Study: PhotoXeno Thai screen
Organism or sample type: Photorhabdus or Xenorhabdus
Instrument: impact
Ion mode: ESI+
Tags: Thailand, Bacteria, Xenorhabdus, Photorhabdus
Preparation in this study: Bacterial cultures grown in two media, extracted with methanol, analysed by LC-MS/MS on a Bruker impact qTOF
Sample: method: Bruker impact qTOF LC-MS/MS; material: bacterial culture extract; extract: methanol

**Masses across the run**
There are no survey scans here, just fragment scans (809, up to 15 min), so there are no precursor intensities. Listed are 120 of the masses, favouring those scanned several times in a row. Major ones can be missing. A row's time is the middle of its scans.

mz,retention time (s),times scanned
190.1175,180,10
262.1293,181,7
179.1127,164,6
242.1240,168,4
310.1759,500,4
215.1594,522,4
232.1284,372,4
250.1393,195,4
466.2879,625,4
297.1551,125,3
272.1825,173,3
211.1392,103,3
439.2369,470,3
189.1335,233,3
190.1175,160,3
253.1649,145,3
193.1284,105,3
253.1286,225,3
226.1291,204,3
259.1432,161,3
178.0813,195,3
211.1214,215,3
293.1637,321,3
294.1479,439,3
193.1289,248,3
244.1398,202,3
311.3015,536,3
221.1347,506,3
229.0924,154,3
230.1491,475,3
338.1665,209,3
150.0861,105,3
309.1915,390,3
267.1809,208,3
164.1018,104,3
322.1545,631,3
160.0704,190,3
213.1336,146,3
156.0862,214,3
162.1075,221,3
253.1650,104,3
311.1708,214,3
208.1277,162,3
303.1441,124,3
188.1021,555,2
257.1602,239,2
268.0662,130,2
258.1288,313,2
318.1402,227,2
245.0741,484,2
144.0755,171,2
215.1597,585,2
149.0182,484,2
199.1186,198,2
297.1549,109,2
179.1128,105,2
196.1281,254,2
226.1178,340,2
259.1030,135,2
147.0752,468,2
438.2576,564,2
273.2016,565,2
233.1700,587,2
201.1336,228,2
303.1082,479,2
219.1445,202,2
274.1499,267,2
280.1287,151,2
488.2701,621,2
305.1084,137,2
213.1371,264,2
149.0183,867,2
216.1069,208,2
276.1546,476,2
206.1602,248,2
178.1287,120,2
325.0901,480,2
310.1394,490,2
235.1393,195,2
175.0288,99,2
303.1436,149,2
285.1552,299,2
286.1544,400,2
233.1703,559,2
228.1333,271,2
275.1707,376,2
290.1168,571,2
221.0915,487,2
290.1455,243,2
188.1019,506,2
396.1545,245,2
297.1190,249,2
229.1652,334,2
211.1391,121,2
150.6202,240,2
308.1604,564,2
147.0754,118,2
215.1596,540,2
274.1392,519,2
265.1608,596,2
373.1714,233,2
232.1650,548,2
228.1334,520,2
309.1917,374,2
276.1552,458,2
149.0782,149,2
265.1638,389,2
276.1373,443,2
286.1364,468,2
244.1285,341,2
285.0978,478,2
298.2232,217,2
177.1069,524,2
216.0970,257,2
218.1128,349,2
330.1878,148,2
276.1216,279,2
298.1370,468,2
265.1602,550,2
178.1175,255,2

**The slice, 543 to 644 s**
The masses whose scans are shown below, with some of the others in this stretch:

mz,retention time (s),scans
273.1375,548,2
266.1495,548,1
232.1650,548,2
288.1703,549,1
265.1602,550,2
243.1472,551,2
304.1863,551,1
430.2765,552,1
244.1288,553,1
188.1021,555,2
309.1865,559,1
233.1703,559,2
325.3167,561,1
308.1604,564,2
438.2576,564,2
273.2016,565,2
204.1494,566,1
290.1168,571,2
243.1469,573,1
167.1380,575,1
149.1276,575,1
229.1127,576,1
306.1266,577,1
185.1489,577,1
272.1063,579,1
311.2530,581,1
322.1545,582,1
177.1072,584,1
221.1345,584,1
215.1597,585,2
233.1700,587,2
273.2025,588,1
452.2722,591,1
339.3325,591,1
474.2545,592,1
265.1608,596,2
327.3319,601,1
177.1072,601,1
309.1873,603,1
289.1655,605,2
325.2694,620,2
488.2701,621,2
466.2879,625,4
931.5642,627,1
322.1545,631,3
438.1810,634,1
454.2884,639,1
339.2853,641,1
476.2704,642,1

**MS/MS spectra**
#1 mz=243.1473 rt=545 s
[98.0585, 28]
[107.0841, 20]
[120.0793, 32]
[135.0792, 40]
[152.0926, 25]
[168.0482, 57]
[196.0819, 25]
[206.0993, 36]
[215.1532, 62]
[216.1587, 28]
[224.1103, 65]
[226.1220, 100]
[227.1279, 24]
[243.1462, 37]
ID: Tentatively Huperzine A, CC=C1C2C=C(C)CC1(N)c1ccc(O)nc1C2 (C15H18N2O, [M+H]+).

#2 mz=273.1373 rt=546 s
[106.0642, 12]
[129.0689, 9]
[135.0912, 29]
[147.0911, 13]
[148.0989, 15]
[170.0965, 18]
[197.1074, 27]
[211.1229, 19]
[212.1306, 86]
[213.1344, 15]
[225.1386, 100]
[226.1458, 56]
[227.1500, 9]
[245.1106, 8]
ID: Tentative formulas, best first: C16H18FN2O+, score 0.20.

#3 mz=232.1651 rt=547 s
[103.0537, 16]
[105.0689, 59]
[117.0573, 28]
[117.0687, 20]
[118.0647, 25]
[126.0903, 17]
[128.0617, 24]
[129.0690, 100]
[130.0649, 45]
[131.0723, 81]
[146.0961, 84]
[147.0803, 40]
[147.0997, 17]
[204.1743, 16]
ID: Likely formula C15H21NO ([M+H]+, ion C15H22NO+). (p = 0.83).
Assigned peaks: 103.0537: C8H7+; 105.0689: C8H9+; 117.0687: C9H9+; 118.0647: C8H8N+; 126.0903: C7H12NO+; 130.0649: C9H8N+; 146.0961: C10H12N+ (C5H10O lost); 147.0803: C10H11O+ (C5H11N lost); 204.1743: C14H22N+ (CO lost)

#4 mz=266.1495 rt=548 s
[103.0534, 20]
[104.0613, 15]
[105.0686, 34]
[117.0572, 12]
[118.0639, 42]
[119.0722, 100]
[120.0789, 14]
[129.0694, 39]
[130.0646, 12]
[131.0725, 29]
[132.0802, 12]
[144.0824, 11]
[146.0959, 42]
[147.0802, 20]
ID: Tentative formulas, best first: C18H20NO+, score 0.67; C13H20N3O3+, score 0.19; C11H25NO4P+, score 0.08. If right, neutral C18H19NO, [M+H]+. Under C18H20NO+: fragments: 147.0802 C10H11O+, 146.0959 C10H12N+, 132.0802 C9H10N+, 130.0646 C9H8N+, 120.0789 C8H10N+, 118.0639 C8H8N+, 105.0686 C8H9+, 103.0534 C8H7+.

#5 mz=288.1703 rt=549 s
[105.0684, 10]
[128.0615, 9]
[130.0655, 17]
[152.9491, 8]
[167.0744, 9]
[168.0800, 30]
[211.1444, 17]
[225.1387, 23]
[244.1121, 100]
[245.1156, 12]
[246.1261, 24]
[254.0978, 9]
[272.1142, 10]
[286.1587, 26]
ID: Losses from the precursor: C3H6 to 246.1261. Tentative formulas, best first: C21H22N+, score 0.30.

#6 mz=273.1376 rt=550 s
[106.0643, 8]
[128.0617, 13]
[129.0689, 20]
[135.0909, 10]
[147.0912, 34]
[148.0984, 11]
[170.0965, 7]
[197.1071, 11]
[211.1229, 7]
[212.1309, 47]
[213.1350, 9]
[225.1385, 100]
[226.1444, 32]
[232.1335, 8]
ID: Tentative formulas, best first: C19H17N2+, score 0.64; C16H21N2S+, score 0.11. If right, neutral C19H16N2, [M+H]+. Under C19H17N2+: assigned ions: 197.1071 C13H13N2+, 170.0965 C12H12N+, 147.0912 C9H11N2+, 135.0909 C8H11N2+, 106.0643 C7H8N+.

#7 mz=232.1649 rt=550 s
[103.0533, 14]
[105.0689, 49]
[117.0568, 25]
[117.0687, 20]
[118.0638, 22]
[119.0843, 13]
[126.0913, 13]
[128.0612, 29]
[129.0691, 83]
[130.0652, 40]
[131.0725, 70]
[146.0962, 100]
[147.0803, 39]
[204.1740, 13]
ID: Likely formula C15H21NO ([M+H]+, ion C15H22NO+). (p = 0.83).
Assigned peaks: 103.0533: C8H7+; 105.0689: C8H9+; 117.0687: C9H9+; 118.0638: C8H8N+; 119.0843: C9H11+; 126.0913: C7H12NO+; 130.0652: C9H8N+; 146.0962: C10H12N+ (C5H10O lost); 147.0803: C10H11O+ (C5H11N lost); 204.1740: C14H22N+ (CO lost)

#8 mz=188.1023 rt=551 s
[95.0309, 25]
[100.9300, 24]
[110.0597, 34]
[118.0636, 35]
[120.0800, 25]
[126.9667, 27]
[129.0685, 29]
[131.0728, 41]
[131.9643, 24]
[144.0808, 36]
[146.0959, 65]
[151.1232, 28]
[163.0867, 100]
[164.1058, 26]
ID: No annotation.

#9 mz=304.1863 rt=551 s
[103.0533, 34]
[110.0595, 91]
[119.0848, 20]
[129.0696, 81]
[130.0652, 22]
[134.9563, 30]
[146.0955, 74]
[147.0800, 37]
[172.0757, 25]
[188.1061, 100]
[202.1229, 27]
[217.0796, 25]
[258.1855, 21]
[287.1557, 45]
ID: Tentative formulas, best first: C18H26NO3+, score 0.17.

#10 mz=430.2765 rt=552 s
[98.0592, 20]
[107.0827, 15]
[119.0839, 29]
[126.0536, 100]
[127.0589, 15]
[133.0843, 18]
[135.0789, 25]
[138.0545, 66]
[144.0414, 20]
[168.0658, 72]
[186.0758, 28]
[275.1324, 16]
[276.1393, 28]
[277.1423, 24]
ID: Tentative composition C22H40NO7+. (p = 0.55).
Assigned peaks: 98.0592: C5H8NO+; 119.0839: C9H11+; 126.0536: C6H8NO2+; 133.0843: C6H13O3+; 135.0789: C9H11O+; 138.0545: C7H8NO2+; 168.0658: C8H10NO3+; 186.0758: C8H12NO4+; 276.1393: C12H22NO6+

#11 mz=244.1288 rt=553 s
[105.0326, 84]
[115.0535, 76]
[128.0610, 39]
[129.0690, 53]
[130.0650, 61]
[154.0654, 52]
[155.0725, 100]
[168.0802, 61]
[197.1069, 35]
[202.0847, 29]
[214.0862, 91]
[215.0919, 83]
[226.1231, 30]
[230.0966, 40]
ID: Tentative formulas, best first: C15H18NO2+, score 0.62. Under C15H18NO2+: assigned product ions: 226.1231 C15H16NO+, 214.0862 C13H12NO2+, 202.0847 C12H12NO2+, 168.0802 C12H10N+, 154.0654 C11H8N+, 130.0650 C9H8N+, 115.0535 C9H7+, 105.0326 C7H5O+.

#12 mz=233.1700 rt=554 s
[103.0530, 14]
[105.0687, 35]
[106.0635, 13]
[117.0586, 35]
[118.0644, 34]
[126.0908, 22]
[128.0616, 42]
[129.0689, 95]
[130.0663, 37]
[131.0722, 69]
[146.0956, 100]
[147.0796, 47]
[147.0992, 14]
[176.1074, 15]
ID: Likely formula C15H21NO ([M+H]+, ion C15H22NO+). The selected precursor is its M+1 isotope peak. (p = 0.71)

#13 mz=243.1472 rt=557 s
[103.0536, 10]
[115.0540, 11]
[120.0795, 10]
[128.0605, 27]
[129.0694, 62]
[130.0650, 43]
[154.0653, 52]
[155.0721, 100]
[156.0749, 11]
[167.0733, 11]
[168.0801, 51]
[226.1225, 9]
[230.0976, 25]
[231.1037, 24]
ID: Likely formula C15H18N2O ([M+H]+, ion C15H19N2O+). (p = 0.94).
Assigned peaks: 103.0536: C8H7+; 115.0540: C9H7+; 120.0795: C8H10N+; 130.0650: C9H8N+; 154.0653: C11H8N+ (C4H11NO lost); 168.0801: C12H10N+ (C3H9NO lost); 226.1225: C15H16NO+ (NH3 lost)

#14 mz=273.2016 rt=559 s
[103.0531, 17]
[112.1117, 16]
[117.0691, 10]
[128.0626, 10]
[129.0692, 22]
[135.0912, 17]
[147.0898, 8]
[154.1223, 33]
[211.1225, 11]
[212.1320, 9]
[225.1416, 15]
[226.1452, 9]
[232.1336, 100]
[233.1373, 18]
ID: Small ions: 112.1117 C7H14N+.

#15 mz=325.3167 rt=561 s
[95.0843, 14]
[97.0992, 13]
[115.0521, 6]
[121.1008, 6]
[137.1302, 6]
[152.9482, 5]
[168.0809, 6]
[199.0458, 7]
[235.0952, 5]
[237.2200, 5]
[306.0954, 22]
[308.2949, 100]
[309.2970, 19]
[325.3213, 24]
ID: Tentatively the lipid FA 16:1 amide of putrescine (C20H40N2O, [M+H]+). (p = 0.73).
Assigned peaks: 95.0843: C7H11+; 97.0992: C7H13+; 121.1008: C9H13+; 137.1302: C10H17+; 237.2200: C16H29O+ (C4H12N2 lost); 308.2949: C20H38NO+ (NH3 lost); 325.3213: C20H41N2O+ (precursor)

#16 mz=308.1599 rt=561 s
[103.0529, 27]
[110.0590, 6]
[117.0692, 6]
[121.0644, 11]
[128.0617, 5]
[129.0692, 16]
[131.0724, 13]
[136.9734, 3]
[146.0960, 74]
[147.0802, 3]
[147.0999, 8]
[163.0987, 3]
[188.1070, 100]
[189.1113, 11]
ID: Tentative formulas, best first: C15H22N3O4+, score 0.09.

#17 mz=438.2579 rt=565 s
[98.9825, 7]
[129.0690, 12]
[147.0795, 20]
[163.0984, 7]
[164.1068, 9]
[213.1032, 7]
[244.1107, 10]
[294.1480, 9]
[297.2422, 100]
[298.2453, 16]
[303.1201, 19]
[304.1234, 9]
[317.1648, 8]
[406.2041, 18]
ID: Fragments are those of a lysophosphatidylethanolamine. Mass fits LPE 15:1, C20H40NO7P, as [M+H]+. The chain is known only by its carbons and double bonds.
Assigned peaks: 98.9825: H4O4P+; 147.0795: C10H11O+; 164.1068: C10H14NO+; 294.1480: C12H25NO5P+; 297.2422: C18H33O3+

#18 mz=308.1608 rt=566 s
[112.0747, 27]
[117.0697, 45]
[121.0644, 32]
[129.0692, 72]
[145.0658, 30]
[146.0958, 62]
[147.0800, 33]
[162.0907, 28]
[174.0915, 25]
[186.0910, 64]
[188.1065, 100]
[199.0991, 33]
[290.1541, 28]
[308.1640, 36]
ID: Tentative formulas, best first: C20H22NO2+, score 0.85. If right, neutral C20H21NO2, [M+H]+. Under C20H22NO2+: peaks explained: 290.1541 C20H20NO+, 188.1065 C12H14NO+, 186.0910 C12H12NO+, 174.0915 C11H12NO+, 162.0907 C10H12NO+, 147.0800 C10H11O+, 146.0958 C10H12N+, 145.0658 C10H9O+, 121.0644 C8H9O+, 117.0697 C9H9+, 112.0747 C6H10NO+.

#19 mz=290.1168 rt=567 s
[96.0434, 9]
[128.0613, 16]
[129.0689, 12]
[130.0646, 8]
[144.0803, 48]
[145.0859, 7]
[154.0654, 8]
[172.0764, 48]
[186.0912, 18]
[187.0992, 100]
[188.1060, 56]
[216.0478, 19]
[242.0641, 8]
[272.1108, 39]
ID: Tentative formulas, best first: C19H16NO2+, score 0.79; C16H20NO2S+, score 0.19. If right, neutral C19H15NO2, [M+H]+. Under C19H16NO2+: fragment formulas: 186.0912 C12H12NO+, 172.0764 C11H10NO+, 154.0654 C11H8N+, 130.0646 C9H8N+, 96.0434 C5H6NO+.

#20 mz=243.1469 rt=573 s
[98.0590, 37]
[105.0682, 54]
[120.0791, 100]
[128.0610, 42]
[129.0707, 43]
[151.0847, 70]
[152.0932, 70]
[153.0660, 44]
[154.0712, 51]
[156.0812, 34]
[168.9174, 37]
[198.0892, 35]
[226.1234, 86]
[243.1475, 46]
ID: Tentative composition C15H19N2O+. (p = 0.84).
Assigned peaks: 98.0590: C5H8NO+; 105.0682: C8H9+; 120.0791: C8H10N+; 151.0847: C8H11N2O+ (C7H8 lost); 156.0812: C11H10N+ (C4H9NO lost); 198.0892: C13H12NO+ (C2H7N lost); 226.1234: C15H16NO+ (NH3 lost); 243.1475: C15H19N2O+ (precursor)

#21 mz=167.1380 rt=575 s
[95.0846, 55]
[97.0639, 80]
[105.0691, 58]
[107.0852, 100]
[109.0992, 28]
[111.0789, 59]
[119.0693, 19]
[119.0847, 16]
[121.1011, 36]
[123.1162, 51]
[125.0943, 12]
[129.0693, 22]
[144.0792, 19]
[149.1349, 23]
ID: No confident match or formula.

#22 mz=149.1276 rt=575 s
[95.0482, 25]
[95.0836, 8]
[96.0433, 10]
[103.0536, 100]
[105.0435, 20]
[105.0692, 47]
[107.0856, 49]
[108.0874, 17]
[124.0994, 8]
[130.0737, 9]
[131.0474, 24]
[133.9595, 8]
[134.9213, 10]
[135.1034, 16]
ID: No confident match or formula.

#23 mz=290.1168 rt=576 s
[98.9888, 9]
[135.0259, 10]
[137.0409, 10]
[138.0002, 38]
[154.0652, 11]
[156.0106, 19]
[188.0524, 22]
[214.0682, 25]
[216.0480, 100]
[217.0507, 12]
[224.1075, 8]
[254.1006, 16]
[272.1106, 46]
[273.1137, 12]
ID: Tentative formulas, best first: C16H20NO2S+, score 0.44.

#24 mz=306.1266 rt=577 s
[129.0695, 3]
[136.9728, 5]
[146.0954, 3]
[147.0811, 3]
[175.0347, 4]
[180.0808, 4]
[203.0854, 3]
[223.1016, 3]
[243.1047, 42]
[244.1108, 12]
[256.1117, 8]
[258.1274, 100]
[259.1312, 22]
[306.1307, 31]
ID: Tentative formulas, best first: C15H20N3O2S+, score 0.18.

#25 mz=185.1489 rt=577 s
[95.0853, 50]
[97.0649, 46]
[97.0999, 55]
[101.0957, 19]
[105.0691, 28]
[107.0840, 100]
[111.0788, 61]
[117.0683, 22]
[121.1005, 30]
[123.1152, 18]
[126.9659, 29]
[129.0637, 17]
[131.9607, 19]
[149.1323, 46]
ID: Unknown.

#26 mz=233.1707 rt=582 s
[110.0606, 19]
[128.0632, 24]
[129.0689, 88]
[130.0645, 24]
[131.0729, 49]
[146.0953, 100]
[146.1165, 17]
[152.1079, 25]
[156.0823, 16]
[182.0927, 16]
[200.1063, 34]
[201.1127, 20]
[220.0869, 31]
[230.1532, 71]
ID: No annotation.

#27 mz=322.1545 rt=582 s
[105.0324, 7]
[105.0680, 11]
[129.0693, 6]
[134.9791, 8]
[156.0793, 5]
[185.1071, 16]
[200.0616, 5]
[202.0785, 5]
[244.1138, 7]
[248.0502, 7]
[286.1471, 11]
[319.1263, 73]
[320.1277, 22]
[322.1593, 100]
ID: Tentative formulas, best first: C19H20N3O2+, score 0.10.

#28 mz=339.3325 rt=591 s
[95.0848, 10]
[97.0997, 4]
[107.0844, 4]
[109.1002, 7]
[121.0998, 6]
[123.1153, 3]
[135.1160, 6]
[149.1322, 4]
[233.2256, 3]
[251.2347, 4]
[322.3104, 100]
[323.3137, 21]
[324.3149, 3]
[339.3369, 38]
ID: Likely formula C21H42N2O ([M+H]+, ion C21H43N2O+). (p = 0.89).
Assigned peaks: 95.0848: C7H11+; 107.0844: C8H11+; 109.1002: C8H13+; 121.0998: C9H13+; 135.1160: C10H15+; 251.2347: C17H31O+ (C4H12N2 lost); 322.3104: C21H40NO+ (NH3 lost); 339.3369: C21H43N2O+ (precursor)

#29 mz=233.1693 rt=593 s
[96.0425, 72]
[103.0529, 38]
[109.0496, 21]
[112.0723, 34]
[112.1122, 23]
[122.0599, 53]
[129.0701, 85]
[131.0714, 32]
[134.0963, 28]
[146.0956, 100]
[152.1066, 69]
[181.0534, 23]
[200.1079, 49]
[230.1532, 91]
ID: Small ions: 112.1122 C7H14N+.

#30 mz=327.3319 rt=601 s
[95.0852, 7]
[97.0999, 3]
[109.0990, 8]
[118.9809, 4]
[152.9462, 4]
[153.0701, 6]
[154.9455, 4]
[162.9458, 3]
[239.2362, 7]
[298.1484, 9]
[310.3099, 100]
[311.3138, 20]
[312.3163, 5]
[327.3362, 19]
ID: [M+H]+ of C20H42N2O; a weak lead is palmitoylputrescine, CCCCCCCCCCCCCCCC(=O)NCCCCN or something close to it. (p = 0.61).
Assigned peaks: 95.0852: C7H11+; 109.0990: C8H13+; 239.2362: C16H31O+ (C4H12N2 lost); 310.3099: C20H40NO+ (NH3 lost); 327.3362: C20H43N2O+ (precursor)

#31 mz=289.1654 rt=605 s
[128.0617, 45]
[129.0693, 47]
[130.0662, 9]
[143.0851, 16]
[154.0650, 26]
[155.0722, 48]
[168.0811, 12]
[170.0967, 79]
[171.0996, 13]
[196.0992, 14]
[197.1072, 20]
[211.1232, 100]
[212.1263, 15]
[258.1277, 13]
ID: Tentative formulas, best first: C15H21N4O2+, score 0.26.

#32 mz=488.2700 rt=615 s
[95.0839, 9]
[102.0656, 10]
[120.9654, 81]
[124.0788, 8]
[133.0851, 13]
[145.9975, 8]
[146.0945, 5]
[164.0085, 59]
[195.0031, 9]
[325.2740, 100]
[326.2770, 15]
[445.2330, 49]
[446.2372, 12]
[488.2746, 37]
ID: Likely formula C22H44NO7P ([M+Na]+, ion C22H44NNaO7P+). (p = 0.94). Likely class: Glycerophospholipids.
Assigned peaks: 133.0851: C6H13O3+; 325.2740: C20H37O3+; 445.2330: C20H39NaO7P+ (C2H5N lost); 488.2746: C22H44NNaO7P+ (precursor)

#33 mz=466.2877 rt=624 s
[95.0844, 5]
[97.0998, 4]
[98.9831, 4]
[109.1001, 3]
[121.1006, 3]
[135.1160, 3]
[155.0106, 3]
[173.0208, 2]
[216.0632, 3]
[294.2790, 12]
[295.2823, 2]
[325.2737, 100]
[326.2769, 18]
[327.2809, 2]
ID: Comes out with scan 32, and the two masses fit one molecule, C22H44NO7P, as [M+Na]+ there and [M+H]+ here. Fragments are those of a lysophosphatidylethanolamine. Mass fits LPE 17:1, C22H44NO7P, as [M+H]+.
Assigned peaks: 95.0844: C7H11+; 98.9831: H4O4P+; 294.2790: C19H36NO+; 325.2737: C20H37O3+

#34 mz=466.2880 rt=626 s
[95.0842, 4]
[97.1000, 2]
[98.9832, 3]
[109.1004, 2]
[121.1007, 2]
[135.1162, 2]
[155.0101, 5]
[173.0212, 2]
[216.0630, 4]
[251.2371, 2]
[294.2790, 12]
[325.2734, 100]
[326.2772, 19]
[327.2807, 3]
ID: Comes out with scan 32, and the two masses fit one molecule, C22H44NO7P, as [M+Na]+ there and [M+H]+ here. Lipid: LPE 17:1 (C22H44NO7P, [M+H]+). Double-bond position and branching are not determined.
Assigned peaks: 294.2790: C19H36NO+; 325.2734: C20H37O3+

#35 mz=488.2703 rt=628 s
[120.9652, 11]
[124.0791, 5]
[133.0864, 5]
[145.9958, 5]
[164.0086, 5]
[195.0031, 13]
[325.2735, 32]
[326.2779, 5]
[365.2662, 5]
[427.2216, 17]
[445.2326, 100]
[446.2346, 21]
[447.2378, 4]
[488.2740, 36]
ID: Elutes with scan 33, and the two masses fit one molecule, C22H44NO7P, as [M+H]+ there and [M+Na]+ here. That would make the ion C22H44NNaO7P+.
Assigned peaks: 133.0864: C6H13O3+; 145.9958: C2H6NNaO3P+; 325.2735: C20H37O3+; 365.2662: C20H38NaO4+; 427.2216: C20H37NaO6P+ (C2H7NO lost); 445.2326: C20H39NaO7P+ (C2H5N lost); 488.2740: C22H44NNaO7P+ (precursor)

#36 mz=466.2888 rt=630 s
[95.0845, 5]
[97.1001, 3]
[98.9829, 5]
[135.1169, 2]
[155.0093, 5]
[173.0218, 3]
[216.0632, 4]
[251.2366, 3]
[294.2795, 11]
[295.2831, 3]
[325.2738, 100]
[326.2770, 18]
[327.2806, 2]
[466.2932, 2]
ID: This mass peaks at the same time as that of scan 32, and together they fit one molecule, C22H44NO7P, as [M+Na]+ there and [M+H]+ here. lysophosphatidylethanolamine; LPE 17:1; C22H44NO7P; [M+H]+.
Assigned peaks: 95.0845: C7H11+; 98.9829: H4O4P+; 155.0093: C3H8O5P+; 294.2795: C19H36NO+; 325.2738: C20H37O3+; 466.2932: C22H45NO7P+ (precursor)

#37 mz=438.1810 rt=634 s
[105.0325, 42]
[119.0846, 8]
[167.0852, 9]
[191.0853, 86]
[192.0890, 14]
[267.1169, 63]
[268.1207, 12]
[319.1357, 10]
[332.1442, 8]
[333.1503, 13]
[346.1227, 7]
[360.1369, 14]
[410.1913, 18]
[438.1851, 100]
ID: Losses from the precursor: C6H6 to 360.1369. Tentative formulas, best first: C24H28N3O3S+, score 0.36.

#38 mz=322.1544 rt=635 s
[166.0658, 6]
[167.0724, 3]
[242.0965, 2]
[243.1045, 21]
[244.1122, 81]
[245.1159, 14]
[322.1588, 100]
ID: Tentative formulas, best first: C19H20N3O2+, score 0.39; C24H20N+, score 0.14.

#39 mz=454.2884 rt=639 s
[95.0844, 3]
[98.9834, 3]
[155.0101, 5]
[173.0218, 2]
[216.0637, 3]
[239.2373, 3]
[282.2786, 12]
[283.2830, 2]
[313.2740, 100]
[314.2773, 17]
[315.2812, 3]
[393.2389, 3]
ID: [M+H]+ of LPE 16:0, C21H44NO7P (rule-based lipid annotation). The spectrum gives chain length, not branching or attachment site.
Assigned peaks: 282.2786: C18H36NO+; 313.2740: C19H37O3+

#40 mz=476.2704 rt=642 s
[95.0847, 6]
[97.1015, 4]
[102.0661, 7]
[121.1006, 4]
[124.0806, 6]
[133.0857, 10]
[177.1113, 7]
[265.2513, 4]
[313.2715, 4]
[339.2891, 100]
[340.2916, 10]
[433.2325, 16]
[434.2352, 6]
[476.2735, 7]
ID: Elutes with scan 39, and together they fit one molecule, C21H44NO7P, as [M+H]+ there and [M+Na]+ here. The ion is then C21H44NNaO7P+.

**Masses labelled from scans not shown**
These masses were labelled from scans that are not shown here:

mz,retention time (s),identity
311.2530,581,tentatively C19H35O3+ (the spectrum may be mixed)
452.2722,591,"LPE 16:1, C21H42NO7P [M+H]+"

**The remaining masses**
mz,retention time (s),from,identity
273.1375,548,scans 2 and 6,unknown
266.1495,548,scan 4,unknown
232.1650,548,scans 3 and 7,probably C15H21NO [M+H]+
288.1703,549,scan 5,unknown
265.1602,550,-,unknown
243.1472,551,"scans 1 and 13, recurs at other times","tentatively Huperzine A, C15H18N2O [M+H]+ (perhaps background, or a peak's tail)"
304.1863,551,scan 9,unknown
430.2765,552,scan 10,tentatively C22H40NO7+
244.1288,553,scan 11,unknown
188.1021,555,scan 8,unknown
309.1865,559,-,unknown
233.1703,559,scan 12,perhaps an isotope peak of C15H22NO+
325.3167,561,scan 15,"tentatively FA 16:1 amide of putrescine, C20H40N2O [M+H]+"
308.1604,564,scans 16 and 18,unknown
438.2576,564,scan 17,"LPE 15:1, C20H40NO7P [M+H]+"
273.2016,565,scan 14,unknown
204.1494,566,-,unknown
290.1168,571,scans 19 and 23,unknown
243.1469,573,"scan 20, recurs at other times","tentatively C15H19N2O+ (perhaps background, or a peak's tail)"
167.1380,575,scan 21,unknown
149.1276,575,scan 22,unknown
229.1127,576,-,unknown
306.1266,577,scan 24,unknown
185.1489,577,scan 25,unknown
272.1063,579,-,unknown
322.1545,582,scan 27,unknown
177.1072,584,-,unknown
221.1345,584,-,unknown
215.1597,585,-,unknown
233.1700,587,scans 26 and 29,unknown
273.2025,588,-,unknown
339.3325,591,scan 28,probably C21H42N2O [M+H]+
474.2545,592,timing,probably [M+Na]+ of the molecule that gives 452.2722 (LPE 16:1)
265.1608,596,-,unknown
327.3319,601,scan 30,"tentatively palmitoylputrescine or an isomer, C20H42N2O [M+H]+"
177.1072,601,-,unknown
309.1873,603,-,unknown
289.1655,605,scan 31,unknown
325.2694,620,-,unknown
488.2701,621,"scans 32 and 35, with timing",probably [M+Na]+ of the molecule that gives 466.2879 (LPE 17:1)
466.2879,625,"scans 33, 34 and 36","LPE 17:1, C22H44NO7P [M+H]+"
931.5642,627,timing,probably [2M+H]+ of the molecule that gives 466.2879 (LPE 17:1)
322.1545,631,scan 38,unknown
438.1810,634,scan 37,unknown
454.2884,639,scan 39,"LPE 16:0, C21H44NO7P [M+H]+"
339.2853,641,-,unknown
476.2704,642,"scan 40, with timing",probably [M+Na]+ of the molecule that gives 454.2884 (LPE 16:0)

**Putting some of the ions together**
- At 591 s, 2 masses probably come from one molecule, LPE 16:1 (C21H42NO7P): 452.2722 [M+H]+ and 474.2545 [M+Na]+.
- At 625 s, 3 masses probably come from one molecule, LPE 17:1 (C22H44NO7P): 466.2879 [M+H]+, 488.2701 [M+Na]+ and 931.5642 [2M+H]+.
- At 639 s, 2 masses probably come from one molecule, LPE 16:0 (C21H44NO7P): 454.2884 [M+H]+ and 476.2704 [M+Na]+.